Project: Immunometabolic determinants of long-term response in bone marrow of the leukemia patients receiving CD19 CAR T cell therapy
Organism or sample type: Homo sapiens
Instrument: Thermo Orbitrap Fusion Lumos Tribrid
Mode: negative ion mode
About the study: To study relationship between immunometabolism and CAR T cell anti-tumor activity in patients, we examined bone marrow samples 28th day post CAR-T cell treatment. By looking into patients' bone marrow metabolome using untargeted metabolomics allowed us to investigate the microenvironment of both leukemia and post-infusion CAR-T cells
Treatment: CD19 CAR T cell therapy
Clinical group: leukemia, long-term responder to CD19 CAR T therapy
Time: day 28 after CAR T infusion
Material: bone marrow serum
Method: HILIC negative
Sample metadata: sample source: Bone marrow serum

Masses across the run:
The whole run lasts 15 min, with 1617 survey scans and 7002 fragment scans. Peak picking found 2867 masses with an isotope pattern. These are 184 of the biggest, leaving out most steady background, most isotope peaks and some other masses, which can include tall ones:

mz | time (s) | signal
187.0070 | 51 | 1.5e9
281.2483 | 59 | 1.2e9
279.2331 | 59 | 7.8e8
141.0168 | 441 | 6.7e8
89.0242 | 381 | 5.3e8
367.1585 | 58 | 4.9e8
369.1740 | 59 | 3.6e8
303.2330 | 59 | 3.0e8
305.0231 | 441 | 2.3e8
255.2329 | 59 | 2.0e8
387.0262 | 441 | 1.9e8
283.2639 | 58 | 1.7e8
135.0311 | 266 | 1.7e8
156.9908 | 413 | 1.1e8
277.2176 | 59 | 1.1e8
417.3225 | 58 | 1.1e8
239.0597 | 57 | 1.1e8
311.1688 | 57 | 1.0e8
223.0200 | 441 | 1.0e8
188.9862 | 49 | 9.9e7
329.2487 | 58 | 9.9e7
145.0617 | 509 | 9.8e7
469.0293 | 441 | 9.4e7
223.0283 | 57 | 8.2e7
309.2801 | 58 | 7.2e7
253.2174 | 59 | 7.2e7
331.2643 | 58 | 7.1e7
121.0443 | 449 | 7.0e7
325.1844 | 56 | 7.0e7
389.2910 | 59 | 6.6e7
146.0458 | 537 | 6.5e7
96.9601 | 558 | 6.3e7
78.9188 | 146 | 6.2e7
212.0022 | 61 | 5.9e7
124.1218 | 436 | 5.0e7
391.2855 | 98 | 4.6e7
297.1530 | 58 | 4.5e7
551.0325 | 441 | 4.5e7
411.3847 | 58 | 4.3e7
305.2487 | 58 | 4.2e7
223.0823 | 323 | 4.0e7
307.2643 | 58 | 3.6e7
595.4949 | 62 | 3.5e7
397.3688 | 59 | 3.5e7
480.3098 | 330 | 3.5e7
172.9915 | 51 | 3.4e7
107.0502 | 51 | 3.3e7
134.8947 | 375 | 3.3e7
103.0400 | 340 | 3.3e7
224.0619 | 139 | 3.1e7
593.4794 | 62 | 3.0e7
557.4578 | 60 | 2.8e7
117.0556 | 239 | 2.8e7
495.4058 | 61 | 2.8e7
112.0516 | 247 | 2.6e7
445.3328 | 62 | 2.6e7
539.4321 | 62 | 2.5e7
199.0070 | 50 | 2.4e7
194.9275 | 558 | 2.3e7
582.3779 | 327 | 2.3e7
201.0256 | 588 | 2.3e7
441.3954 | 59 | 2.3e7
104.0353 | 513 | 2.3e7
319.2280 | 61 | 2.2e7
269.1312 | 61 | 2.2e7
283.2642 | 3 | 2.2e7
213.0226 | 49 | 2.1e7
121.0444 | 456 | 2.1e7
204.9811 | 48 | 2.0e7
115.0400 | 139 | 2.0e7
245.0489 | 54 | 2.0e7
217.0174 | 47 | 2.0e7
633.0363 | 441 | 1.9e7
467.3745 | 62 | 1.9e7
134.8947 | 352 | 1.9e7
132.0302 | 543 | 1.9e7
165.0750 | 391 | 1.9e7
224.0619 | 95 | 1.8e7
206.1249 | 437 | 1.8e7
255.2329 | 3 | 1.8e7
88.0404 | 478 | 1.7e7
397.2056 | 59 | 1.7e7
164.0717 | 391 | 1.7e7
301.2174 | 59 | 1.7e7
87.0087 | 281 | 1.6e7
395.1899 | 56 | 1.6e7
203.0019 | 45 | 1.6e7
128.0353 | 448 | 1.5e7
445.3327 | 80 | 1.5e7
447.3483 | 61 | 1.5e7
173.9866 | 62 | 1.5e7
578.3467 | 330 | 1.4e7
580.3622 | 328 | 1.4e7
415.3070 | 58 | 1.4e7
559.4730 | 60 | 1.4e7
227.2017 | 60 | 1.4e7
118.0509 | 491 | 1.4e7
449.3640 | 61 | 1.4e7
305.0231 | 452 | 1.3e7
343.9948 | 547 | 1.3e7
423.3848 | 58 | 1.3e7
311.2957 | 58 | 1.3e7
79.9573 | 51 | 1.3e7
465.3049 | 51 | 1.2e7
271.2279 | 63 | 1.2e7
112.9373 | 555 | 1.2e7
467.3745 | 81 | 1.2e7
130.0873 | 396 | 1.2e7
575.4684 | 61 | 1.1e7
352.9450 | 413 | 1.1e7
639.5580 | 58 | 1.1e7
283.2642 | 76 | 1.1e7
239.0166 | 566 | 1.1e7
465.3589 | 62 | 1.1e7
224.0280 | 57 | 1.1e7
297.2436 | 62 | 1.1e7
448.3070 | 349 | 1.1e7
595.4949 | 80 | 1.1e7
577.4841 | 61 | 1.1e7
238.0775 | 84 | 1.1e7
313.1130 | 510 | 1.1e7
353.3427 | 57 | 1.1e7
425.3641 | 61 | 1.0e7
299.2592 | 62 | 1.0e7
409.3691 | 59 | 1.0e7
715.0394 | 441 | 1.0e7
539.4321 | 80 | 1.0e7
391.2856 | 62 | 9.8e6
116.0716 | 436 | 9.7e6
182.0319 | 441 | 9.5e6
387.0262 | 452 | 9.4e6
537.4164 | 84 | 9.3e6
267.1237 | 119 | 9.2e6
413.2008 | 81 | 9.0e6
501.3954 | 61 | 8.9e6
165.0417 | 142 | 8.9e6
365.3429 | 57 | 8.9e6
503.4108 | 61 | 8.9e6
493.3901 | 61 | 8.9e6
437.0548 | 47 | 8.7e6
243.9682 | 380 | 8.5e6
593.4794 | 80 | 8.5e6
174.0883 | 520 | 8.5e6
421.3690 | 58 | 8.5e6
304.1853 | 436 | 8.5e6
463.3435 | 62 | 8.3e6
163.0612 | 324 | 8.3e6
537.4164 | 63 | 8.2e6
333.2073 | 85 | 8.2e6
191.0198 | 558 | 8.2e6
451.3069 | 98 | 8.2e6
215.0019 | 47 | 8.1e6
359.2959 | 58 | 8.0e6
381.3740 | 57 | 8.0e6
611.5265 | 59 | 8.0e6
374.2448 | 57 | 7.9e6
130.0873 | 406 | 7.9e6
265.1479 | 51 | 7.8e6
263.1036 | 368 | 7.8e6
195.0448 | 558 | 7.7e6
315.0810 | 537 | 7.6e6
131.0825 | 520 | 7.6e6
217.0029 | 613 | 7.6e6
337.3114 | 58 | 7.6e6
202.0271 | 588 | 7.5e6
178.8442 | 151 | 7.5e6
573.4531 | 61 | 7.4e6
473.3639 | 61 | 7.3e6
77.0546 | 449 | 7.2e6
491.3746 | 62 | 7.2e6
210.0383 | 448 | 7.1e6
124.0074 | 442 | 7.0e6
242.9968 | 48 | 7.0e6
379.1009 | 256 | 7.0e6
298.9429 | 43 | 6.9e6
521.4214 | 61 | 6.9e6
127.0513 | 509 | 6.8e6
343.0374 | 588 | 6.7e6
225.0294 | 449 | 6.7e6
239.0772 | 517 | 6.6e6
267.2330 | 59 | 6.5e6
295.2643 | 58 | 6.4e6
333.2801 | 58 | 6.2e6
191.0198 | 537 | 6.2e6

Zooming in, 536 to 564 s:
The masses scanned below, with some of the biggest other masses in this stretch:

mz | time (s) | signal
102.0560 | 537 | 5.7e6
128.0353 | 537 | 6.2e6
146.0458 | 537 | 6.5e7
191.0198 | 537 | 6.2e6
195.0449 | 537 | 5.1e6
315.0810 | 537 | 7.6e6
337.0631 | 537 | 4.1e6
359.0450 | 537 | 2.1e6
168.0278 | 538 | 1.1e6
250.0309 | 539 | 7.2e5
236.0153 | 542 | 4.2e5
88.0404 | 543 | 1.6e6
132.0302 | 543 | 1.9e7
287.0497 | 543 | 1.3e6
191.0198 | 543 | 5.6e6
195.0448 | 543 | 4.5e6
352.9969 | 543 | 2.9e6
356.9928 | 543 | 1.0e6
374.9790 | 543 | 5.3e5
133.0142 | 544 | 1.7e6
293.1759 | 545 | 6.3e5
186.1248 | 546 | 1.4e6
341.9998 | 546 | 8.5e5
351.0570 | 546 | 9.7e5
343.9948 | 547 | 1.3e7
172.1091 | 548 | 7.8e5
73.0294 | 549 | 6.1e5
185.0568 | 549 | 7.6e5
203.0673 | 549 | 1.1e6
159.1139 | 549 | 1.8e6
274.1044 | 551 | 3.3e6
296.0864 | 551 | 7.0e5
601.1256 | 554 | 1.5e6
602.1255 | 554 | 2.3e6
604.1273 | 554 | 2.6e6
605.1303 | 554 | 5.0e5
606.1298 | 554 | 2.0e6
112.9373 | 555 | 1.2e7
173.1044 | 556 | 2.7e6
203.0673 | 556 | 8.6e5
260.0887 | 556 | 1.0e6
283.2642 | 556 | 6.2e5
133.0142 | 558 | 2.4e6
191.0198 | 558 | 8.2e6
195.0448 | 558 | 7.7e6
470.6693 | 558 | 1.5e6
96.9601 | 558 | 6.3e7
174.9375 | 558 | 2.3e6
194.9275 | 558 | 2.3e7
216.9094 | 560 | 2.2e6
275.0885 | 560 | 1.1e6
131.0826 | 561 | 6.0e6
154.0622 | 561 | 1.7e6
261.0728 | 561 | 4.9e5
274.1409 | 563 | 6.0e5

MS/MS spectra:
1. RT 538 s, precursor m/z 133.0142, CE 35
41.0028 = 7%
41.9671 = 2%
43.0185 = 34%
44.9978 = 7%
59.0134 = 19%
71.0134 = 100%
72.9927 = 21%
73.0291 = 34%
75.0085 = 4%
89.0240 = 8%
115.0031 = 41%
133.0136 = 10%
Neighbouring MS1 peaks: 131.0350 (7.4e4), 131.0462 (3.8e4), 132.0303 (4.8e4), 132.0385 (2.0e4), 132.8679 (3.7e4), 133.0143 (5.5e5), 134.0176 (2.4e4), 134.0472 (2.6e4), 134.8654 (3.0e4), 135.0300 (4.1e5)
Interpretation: [M-H]- of Malic acid (C4H6O5); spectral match. O=C(O)CC(O)C(=O)O Isomers are not excluded. Class: Organic acids and derivatives / Hydroxy acids and derivatives.
Assigned peaks:
  133.0136: precursor
  115.0031: C4H3O4-
  89.0240: C3H5O3-
  72.9927: C2HO3-
  71.0134: C3H3O2-
  59.0134: C2H3O2- acetate or sugar cross-ring ion
  44.9978: CHO2-
  43.0185: C2H3O-
  41.0028: C2HO-

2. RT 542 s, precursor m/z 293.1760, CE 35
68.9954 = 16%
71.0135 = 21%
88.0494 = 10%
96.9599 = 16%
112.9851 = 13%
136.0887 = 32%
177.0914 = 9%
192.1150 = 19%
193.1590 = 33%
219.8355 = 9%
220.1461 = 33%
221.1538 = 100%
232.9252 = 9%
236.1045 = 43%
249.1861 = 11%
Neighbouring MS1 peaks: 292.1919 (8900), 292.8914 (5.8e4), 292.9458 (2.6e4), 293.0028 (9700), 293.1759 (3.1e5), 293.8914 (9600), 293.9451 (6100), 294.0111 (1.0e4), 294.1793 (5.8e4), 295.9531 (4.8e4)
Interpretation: The ion is C17H25O4-. Class: Prenol lipids.
Assigned peaks:
  236.1045: C13H16O4-•
  221.1538: C14H21O2-
  220.1461: C14H20O2-•
  193.1590: C13H21O-
  192.1150: C12H16O2-•
  177.0914: C11H13O2-
  136.0887: C9H12O-•
  71.0135: C3H3O2-

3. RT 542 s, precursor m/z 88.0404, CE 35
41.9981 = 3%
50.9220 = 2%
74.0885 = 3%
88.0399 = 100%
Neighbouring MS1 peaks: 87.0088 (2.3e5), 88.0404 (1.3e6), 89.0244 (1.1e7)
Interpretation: The ion is C3H6NO2-. May be an in-source fragment.

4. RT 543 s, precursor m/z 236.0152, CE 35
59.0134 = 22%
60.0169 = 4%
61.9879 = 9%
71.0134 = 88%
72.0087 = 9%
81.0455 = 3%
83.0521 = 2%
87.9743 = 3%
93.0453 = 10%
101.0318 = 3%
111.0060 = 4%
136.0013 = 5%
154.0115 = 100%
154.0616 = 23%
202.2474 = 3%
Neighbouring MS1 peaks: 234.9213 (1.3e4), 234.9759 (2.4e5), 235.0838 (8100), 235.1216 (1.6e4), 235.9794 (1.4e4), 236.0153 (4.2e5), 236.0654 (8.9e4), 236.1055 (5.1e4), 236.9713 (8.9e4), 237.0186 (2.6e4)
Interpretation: Likely salt cluster ion: C6H8NO6Na2-.

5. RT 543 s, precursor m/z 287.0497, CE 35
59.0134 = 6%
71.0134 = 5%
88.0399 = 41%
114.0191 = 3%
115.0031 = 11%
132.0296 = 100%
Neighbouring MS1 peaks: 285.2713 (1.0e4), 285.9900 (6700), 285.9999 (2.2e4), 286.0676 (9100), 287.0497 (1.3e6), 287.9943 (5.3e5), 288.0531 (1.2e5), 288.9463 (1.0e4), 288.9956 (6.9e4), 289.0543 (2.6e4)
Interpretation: Low-mass fragments fit 115.0031 C4H3O4-, 88.0399 C3H6NO2-, 71.0134 C3H3O2-, 59.0134 C2H3O2-.

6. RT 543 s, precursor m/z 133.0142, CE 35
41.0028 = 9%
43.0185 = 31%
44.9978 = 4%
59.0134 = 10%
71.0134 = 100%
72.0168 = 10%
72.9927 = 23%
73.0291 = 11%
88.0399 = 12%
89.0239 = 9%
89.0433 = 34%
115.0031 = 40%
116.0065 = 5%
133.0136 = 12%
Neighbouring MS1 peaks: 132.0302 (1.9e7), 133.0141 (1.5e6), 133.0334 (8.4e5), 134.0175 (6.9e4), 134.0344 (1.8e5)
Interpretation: The ion is C4H5O5-.
Assigned peaks:
  133.0136: precursor
  115.0031: C4H3O4-
  89.0239: C3H5O3-
  72.9927: C2HO3-
  71.0134: C3H3O2-
  59.0134: C2H3O2-
  44.9978: CHO2-
  43.0185: C2H3O-
  41.0028: C2HO-

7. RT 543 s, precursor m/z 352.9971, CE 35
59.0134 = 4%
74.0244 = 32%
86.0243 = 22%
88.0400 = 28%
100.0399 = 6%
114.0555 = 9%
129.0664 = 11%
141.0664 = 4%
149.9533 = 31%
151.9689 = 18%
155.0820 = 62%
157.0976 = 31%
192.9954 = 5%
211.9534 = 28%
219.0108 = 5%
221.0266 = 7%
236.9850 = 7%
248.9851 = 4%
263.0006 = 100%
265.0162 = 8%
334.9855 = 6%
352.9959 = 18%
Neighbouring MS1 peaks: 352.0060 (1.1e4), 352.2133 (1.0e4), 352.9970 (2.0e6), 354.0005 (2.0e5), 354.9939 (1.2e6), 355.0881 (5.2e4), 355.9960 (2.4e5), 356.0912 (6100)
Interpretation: Low-mass fragments fit 129.0664 C5H9N2O2-, 114.0555 C5H8NO2-, 100.0399 C4H6NO2-, 88.0400 C3H6NO2-, 86.0243 C3H4NO2-, 74.0244 C2H4NO2-.

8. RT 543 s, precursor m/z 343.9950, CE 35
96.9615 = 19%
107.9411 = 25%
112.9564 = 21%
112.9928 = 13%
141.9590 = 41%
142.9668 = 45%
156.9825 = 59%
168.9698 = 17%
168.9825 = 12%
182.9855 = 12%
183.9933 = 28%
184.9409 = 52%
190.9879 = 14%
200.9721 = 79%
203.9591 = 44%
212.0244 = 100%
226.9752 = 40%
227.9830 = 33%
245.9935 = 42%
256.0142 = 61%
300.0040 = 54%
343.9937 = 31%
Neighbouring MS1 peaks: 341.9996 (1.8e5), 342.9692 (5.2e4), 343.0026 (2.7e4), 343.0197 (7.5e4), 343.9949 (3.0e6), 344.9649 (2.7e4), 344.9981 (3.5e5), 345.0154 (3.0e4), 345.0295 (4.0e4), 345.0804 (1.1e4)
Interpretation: Reads as inorganic or metal-containing ion.

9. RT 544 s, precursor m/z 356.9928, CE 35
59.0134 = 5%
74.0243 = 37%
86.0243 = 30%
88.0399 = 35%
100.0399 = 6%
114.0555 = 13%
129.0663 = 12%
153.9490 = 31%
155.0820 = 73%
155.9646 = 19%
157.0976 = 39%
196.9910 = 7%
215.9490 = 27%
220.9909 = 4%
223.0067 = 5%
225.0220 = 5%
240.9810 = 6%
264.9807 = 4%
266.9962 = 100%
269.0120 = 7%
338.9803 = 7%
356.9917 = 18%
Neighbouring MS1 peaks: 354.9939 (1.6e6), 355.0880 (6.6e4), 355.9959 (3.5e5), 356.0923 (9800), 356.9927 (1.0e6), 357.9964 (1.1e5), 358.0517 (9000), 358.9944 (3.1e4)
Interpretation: Low-mass fragments fit 155.0820 C7H11N2O2-, 129.0663 C5H9N2O2-, 114.0555 C5H8NO2-, 100.0399 C4H6NO2-, 88.0399 C3H6NO2-, 86.0243 C3H4NO2-, 74.0243 C2H4NO2-, 59.0134 C2H3O2-.

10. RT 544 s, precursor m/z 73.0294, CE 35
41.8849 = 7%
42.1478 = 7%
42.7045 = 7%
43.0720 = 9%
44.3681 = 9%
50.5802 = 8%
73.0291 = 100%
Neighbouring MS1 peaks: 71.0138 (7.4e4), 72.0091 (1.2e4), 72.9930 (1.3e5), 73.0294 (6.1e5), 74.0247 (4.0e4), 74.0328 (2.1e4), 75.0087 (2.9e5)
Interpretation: The ion is C3H5O2-. A better scan would help confirm this.

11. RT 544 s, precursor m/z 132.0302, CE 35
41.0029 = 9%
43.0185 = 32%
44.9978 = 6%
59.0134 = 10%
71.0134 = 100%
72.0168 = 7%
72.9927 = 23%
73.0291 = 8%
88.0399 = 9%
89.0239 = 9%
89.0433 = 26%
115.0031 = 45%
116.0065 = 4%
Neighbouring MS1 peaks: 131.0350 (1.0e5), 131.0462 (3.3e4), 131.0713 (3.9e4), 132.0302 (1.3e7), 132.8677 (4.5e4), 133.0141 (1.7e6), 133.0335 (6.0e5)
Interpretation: The ion is C4H6NO4-.
Assigned peaks:
  115.0031: C4H3O4-
  89.0239: C3H5O3-
  88.0399: C3H6NO2-
  73.0291: C3H5O2-
  72.9927: C2HO3-
  71.0134: C3H3O2-
  59.0134: C2H3O2-
  44.9978: CHO2-
  43.0185: C2H3O-
  41.0029: C2HO-

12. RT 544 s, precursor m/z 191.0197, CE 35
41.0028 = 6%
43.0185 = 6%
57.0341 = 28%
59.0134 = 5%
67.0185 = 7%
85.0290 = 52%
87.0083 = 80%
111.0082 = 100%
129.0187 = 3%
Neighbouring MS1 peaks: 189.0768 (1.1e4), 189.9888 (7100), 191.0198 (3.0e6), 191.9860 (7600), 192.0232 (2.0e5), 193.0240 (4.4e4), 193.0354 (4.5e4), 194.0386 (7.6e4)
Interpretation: Citric acid, C6H8O7, [M-H]-, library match (level 2). SMILES O=C(O)CC(O)(CC(=O)O)C(=O)O A positional isomer or stereoisomer could give the same spectrum. Class: Carboxylic acids and derivatives.
Assigned peaks:
  129.0187: C5H5O4-
  111.0082: C5H3O3-
  87.0083: C3H3O3-
  85.0290: C4H5O2-
  67.0185: C4H3O-
  59.0134: C2H3O2- acetate or sugar cross-ring ion
  57.0341: C3H5O-
  43.0185: C2H3O-
  41.0028: C2HO-

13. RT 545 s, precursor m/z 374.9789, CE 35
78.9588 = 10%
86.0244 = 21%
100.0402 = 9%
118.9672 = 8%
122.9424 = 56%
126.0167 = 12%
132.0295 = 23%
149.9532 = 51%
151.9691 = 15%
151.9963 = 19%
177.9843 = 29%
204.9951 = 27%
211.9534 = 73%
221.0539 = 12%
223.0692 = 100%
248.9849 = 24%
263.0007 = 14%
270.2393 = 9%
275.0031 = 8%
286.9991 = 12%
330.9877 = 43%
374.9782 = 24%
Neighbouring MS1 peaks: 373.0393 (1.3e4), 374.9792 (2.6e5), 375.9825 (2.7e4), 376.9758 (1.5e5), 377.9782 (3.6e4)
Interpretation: Losses from the precursor: CO2 to 330.9877. Low-mass fragments fit 100.0402 C4H6NO2-, 86.0244 C3H4NO2-.

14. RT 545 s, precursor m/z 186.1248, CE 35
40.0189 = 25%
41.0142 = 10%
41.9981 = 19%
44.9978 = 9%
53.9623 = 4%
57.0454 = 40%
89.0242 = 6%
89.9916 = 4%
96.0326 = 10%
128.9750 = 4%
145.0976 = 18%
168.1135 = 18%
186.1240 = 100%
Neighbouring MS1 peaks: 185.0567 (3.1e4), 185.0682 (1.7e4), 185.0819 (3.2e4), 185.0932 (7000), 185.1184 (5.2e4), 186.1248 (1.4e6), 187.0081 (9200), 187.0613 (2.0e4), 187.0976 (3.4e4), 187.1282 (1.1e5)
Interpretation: [M-H]- of C8H17N3O2, probably NIL, CC(=N)NCCCCC(N)C(=O)O. Class: Carboxylic acids and derivatives.
Chance of each structure for C8H17N3O2 [M-H]-:
  NIL, CC(=N)NCCCCC(N)C(=O)O 0.80
  6-amino-2-(1-aminoethylideneamino)hexanoic acid, CC(N)=NC(CCCCN)C(=O)O 0.07
  2-amino-5-(1-aminoethylideneamino)-3-methylpentanoic acid, CC(N)=NCCC(C)C(N)C(=O)O 0.04
  not listed 0.09
Assigned peaks:
  186.1240: precursor
  168.1135: C8H14N3O-
  145.0976: C6H13N2O2-
  96.0326: C4H4N2O-•
  57.0454: C2H5N2-
  44.9978: CHO2-
  41.9981: CNO-
  40.0189: C2H2N-

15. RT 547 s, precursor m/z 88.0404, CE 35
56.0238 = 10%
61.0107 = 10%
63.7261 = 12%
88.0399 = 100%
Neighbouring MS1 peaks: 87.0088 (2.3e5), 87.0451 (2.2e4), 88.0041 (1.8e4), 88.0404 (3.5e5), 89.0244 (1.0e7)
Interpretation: The ion is C3H6NO2-. May be an in-source fragment.

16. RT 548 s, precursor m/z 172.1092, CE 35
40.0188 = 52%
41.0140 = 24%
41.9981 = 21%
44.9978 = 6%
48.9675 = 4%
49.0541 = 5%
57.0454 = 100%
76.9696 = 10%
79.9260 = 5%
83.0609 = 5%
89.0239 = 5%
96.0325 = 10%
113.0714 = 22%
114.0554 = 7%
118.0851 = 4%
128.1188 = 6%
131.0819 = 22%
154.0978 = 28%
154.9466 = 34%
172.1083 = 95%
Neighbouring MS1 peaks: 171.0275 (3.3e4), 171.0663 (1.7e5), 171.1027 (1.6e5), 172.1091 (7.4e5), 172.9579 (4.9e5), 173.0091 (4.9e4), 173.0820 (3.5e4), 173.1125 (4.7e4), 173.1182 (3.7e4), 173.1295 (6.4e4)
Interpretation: [M-H]- of C7H15N3O2, probably NIO, CC(=N)NCCCC(N)C(=O)O. Class: Carboxylic acids and derivatives.
Chance of each structure for C7H15N3O2 [M-H]-:
  NIO, CC(=N)NCCCC(N)C(=O)O 0.78
  not listed 0.22
Assigned peaks:
  172.1083: precursor
  154.0978: C7H12N3O-
  131.0819: C5H11N2O2-
  128.1188: C6H14N3-
  114.0554: C5H8NO2- (piece *CCCC(N)C(=O)O)
  113.0714: C5H9N2O-
  83.0609: C4H7N2- (piece *CCNC(C)=N)
  57.0454: C2H5N2-
  44.9978: CHO2-
  41.9981: CNO-
  40.0188: C2H2N-

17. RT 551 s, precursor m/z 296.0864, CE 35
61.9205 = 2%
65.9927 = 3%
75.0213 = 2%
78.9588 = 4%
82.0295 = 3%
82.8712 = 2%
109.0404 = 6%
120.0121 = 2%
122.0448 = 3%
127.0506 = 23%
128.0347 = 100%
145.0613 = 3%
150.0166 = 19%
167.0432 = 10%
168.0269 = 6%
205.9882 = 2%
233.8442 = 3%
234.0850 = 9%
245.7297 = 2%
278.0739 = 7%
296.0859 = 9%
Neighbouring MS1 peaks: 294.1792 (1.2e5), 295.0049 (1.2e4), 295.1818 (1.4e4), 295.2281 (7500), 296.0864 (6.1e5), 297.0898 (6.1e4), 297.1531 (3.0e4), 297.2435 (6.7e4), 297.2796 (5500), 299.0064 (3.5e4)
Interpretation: [M+Na-2H]- of C10H17N3O6; a weak lead is gamma-Glutamylglutamine, NC(=O)CCC(NC(=O)CCC(N)C(=O)O)C(=O)O or something close to it. Class: Carboxylic acids and derivatives. This ion alone may not settle the call.
Assigned peaks:
  296.0859: precursor
  278.0739: C10H13N3NaO5-
  234.0850: C9H13N3NaO3-
  168.0269: C5H7NNaO4-
  167.0432: C5H8N2NaO3-
  150.0166: C5H5NNaO3-
  128.0347: C5H6NO3-
  127.0506: C5H7N2O2-
  109.0404: C5H5N2O-

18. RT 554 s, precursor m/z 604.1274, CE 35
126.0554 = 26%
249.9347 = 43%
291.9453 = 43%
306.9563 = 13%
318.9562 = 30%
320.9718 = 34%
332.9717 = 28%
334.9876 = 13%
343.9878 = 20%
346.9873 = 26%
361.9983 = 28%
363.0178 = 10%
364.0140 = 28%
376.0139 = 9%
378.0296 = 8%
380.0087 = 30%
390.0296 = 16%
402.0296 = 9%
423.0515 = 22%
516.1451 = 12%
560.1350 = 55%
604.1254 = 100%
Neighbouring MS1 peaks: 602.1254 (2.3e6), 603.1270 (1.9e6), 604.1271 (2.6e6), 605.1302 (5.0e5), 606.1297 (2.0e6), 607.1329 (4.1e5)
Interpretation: Losses from the precursor: CO2 to 560.1350. Low-mass fragments fit 126.0554 C6H8NO2-.

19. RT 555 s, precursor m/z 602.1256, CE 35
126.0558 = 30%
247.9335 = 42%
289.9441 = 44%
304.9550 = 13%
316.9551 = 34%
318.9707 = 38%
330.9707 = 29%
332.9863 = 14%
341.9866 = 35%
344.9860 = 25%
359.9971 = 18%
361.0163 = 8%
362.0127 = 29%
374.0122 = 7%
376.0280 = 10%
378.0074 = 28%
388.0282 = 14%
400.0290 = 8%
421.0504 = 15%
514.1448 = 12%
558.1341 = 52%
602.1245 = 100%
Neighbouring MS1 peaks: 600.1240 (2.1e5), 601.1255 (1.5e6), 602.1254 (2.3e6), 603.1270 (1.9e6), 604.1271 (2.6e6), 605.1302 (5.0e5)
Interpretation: Losses from the precursor: CO2 to 558.1341. Low-mass fragments fit 126.0558 C6H8NO2-.

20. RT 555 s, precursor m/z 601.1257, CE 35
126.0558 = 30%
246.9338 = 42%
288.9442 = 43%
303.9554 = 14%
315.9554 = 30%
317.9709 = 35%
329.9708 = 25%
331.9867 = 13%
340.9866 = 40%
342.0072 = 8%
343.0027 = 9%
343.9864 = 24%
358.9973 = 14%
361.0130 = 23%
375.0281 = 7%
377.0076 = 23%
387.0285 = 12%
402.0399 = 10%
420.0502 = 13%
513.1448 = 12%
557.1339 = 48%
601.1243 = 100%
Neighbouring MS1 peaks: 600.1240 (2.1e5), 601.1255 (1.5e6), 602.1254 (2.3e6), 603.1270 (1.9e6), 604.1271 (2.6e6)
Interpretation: Losses from the precursor: CO2 to 557.1339. Low-mass fragments fit 126.0558 C6H8NO2-.

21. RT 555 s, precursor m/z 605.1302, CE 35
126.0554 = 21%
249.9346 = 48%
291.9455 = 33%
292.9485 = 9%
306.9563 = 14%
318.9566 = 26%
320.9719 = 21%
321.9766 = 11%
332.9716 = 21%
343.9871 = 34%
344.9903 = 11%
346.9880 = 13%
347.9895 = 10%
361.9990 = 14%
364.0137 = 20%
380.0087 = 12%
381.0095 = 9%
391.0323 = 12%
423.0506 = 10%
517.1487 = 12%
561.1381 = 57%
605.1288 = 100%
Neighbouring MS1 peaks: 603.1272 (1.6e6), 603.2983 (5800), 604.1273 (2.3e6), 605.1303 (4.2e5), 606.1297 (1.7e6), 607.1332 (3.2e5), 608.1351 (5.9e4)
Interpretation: Losses from the precursor: CO2 to 561.1381. Low-mass fragments fit 126.0554 C6H8NO2-.

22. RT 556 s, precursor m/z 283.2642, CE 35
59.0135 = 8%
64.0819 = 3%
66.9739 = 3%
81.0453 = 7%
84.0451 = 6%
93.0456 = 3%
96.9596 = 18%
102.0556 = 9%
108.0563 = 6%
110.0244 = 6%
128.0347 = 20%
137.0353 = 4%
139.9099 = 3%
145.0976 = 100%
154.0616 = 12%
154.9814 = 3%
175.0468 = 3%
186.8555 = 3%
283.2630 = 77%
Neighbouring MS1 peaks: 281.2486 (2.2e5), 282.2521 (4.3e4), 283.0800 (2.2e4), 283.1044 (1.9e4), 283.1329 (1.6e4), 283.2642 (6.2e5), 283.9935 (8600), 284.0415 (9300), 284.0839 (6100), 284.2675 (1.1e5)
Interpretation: Ion C18H35O2-, likely [M-H]- of C18H36O2; structure open. Some main peaks are unassigned, so the spectrum may be mixed.

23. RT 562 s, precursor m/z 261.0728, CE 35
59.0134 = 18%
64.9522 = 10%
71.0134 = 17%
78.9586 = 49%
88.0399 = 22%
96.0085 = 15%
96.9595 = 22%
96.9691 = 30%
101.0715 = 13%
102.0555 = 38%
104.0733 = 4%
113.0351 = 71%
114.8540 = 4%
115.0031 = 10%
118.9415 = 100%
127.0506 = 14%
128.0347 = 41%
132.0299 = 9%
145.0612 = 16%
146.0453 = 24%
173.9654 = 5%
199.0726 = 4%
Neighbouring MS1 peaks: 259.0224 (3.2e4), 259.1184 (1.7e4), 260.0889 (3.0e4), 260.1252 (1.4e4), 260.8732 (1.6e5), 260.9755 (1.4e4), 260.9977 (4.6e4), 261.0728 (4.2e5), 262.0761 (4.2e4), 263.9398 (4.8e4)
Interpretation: Ion formula probably C9H13N2O7-. Class: Carboxylic acids and derivatives.
Chance of each structure for C9H14N2O7 [M-H]-:
  Asp-Glu, NC(CC(=O)O)C(=O)NC(CCC(=O)O)C(=O)O 0.15
  NC(CCC(=O)O)C(=O)NC(CC(=O)O)C(=O)O 0.12
  Glutamylaspartate, NC(CCC(=O)NC(CC(=O)O)C(=O)O)C(=O)O 0.11
  beta-Asp-Glu, NC(CC(=O)NC(CCC(=O)O)C(=O)O)C(=O)O 0.04
  not listed 0.58
Assigned peaks:
  146.0453: C5H8NO4-
  145.0612: C5H9N2O3-
  132.0299: C4H6NO4-
  128.0347: C5H6NO3-
  127.0506: C5H7N2O2-
  115.0031: C4H3O4-
  113.0351: C4H5N2O2-
  102.0555: C4H8NO2-
  101.0715: C4H9N2O-
  96.0085: C4H2NO2-
  88.0399: C3H6NO2-
  71.0134: C3H3O2-
  59.0134: C2H3O2-

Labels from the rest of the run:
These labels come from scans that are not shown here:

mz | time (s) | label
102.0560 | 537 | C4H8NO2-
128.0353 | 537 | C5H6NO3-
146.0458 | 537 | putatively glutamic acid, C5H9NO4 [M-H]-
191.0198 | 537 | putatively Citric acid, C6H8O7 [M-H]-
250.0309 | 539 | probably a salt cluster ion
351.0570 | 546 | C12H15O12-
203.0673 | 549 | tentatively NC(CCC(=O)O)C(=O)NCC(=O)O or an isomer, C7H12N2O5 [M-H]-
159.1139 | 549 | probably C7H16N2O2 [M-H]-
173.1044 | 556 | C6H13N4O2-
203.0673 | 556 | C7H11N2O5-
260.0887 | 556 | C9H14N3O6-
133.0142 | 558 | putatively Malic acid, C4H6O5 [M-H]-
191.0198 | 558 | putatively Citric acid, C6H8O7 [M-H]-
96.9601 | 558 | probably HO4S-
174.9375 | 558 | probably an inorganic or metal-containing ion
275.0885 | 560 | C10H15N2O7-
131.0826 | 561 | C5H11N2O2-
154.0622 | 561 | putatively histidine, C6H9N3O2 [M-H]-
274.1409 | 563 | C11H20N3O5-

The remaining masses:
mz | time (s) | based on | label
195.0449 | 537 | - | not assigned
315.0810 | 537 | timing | probably [2M+Na-2H]- of the molecule that gives 146.0458 (putatively glutamic acid)
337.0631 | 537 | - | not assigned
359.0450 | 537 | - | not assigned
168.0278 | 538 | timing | probably [M+Na-2H]- of the molecule that gives 146.0458 (putatively glutamic acid)
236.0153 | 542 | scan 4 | probably a salt cluster ion
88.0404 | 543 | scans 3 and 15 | probably C3H6NO2-
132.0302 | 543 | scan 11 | C4H6NO4-
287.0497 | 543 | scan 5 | not assigned
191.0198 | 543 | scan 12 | putatively Citric acid, C6H8O7 [M-H]-
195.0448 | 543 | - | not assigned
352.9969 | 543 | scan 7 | not assigned
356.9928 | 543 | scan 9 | not assigned
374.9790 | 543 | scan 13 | not assigned
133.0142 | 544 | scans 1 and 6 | putatively Malic acid, C4H6O5 [M-H]-
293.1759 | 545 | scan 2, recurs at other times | C17H25O4- (perhaps background, or a peak's tail)
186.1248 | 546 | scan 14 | likely NIL, C8H17N3O2 [M-H]-
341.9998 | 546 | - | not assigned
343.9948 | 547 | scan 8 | probably an inorganic or metal-containing ion
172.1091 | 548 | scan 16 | likely NIO, C7H15N3O2 [M-H]-
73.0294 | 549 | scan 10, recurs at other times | probably C3H5O2- (perhaps background, or a peak's tail)
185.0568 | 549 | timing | probably [M-H-H2O]- of the molecule that gives 203.0673 (tentatively NC(CCC(=O)O)C(=O)NCC(=O)O or an isomer)
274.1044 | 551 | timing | probably [M-H]- of the molecule that gives 296.0864 (tentatively gamma-Glutamylglutamine or an isomer)
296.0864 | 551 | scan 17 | tentatively gamma-Glutamylglutamine or an isomer, C10H17N3O6 [M+Na-2H]-
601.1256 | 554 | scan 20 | not assigned
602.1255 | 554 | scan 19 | not assigned
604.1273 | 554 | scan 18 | not assigned
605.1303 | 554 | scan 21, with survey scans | probably an isotope peak of 604.1273
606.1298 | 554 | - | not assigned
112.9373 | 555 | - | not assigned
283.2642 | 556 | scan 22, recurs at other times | probably C18H36O2 [M-H]- (the spectrum may be mixed) (perhaps background, or a peak's tail)
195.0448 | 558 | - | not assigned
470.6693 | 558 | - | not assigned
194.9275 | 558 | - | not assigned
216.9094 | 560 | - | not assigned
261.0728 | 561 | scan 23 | tentatively C9H13N2O7-

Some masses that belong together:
- At 537 s, 3 masses probably come from one molecule, putatively glutamic acid (C5H9NO4): 146.0458 [M-H]-, 168.0278 [M+Na-2H]- and 315.0810 [2M+Na-2H]-.
- At 549 s, 2 masses probably come from one molecule, tentatively NC(CCC(=O)O)C(=O)NCC(=O)O or an isomer (C7H12N2O5): 203.0673 [M-H]- and 185.0568 [M-H-H2O]-.
- At 551 s, 2 masses probably come from one molecule, tentatively gamma-Glutamylglutamine or an isomer (C10H17N3O6): 296.0864 [M+Na-2H]- and 274.1044 [M-H]-.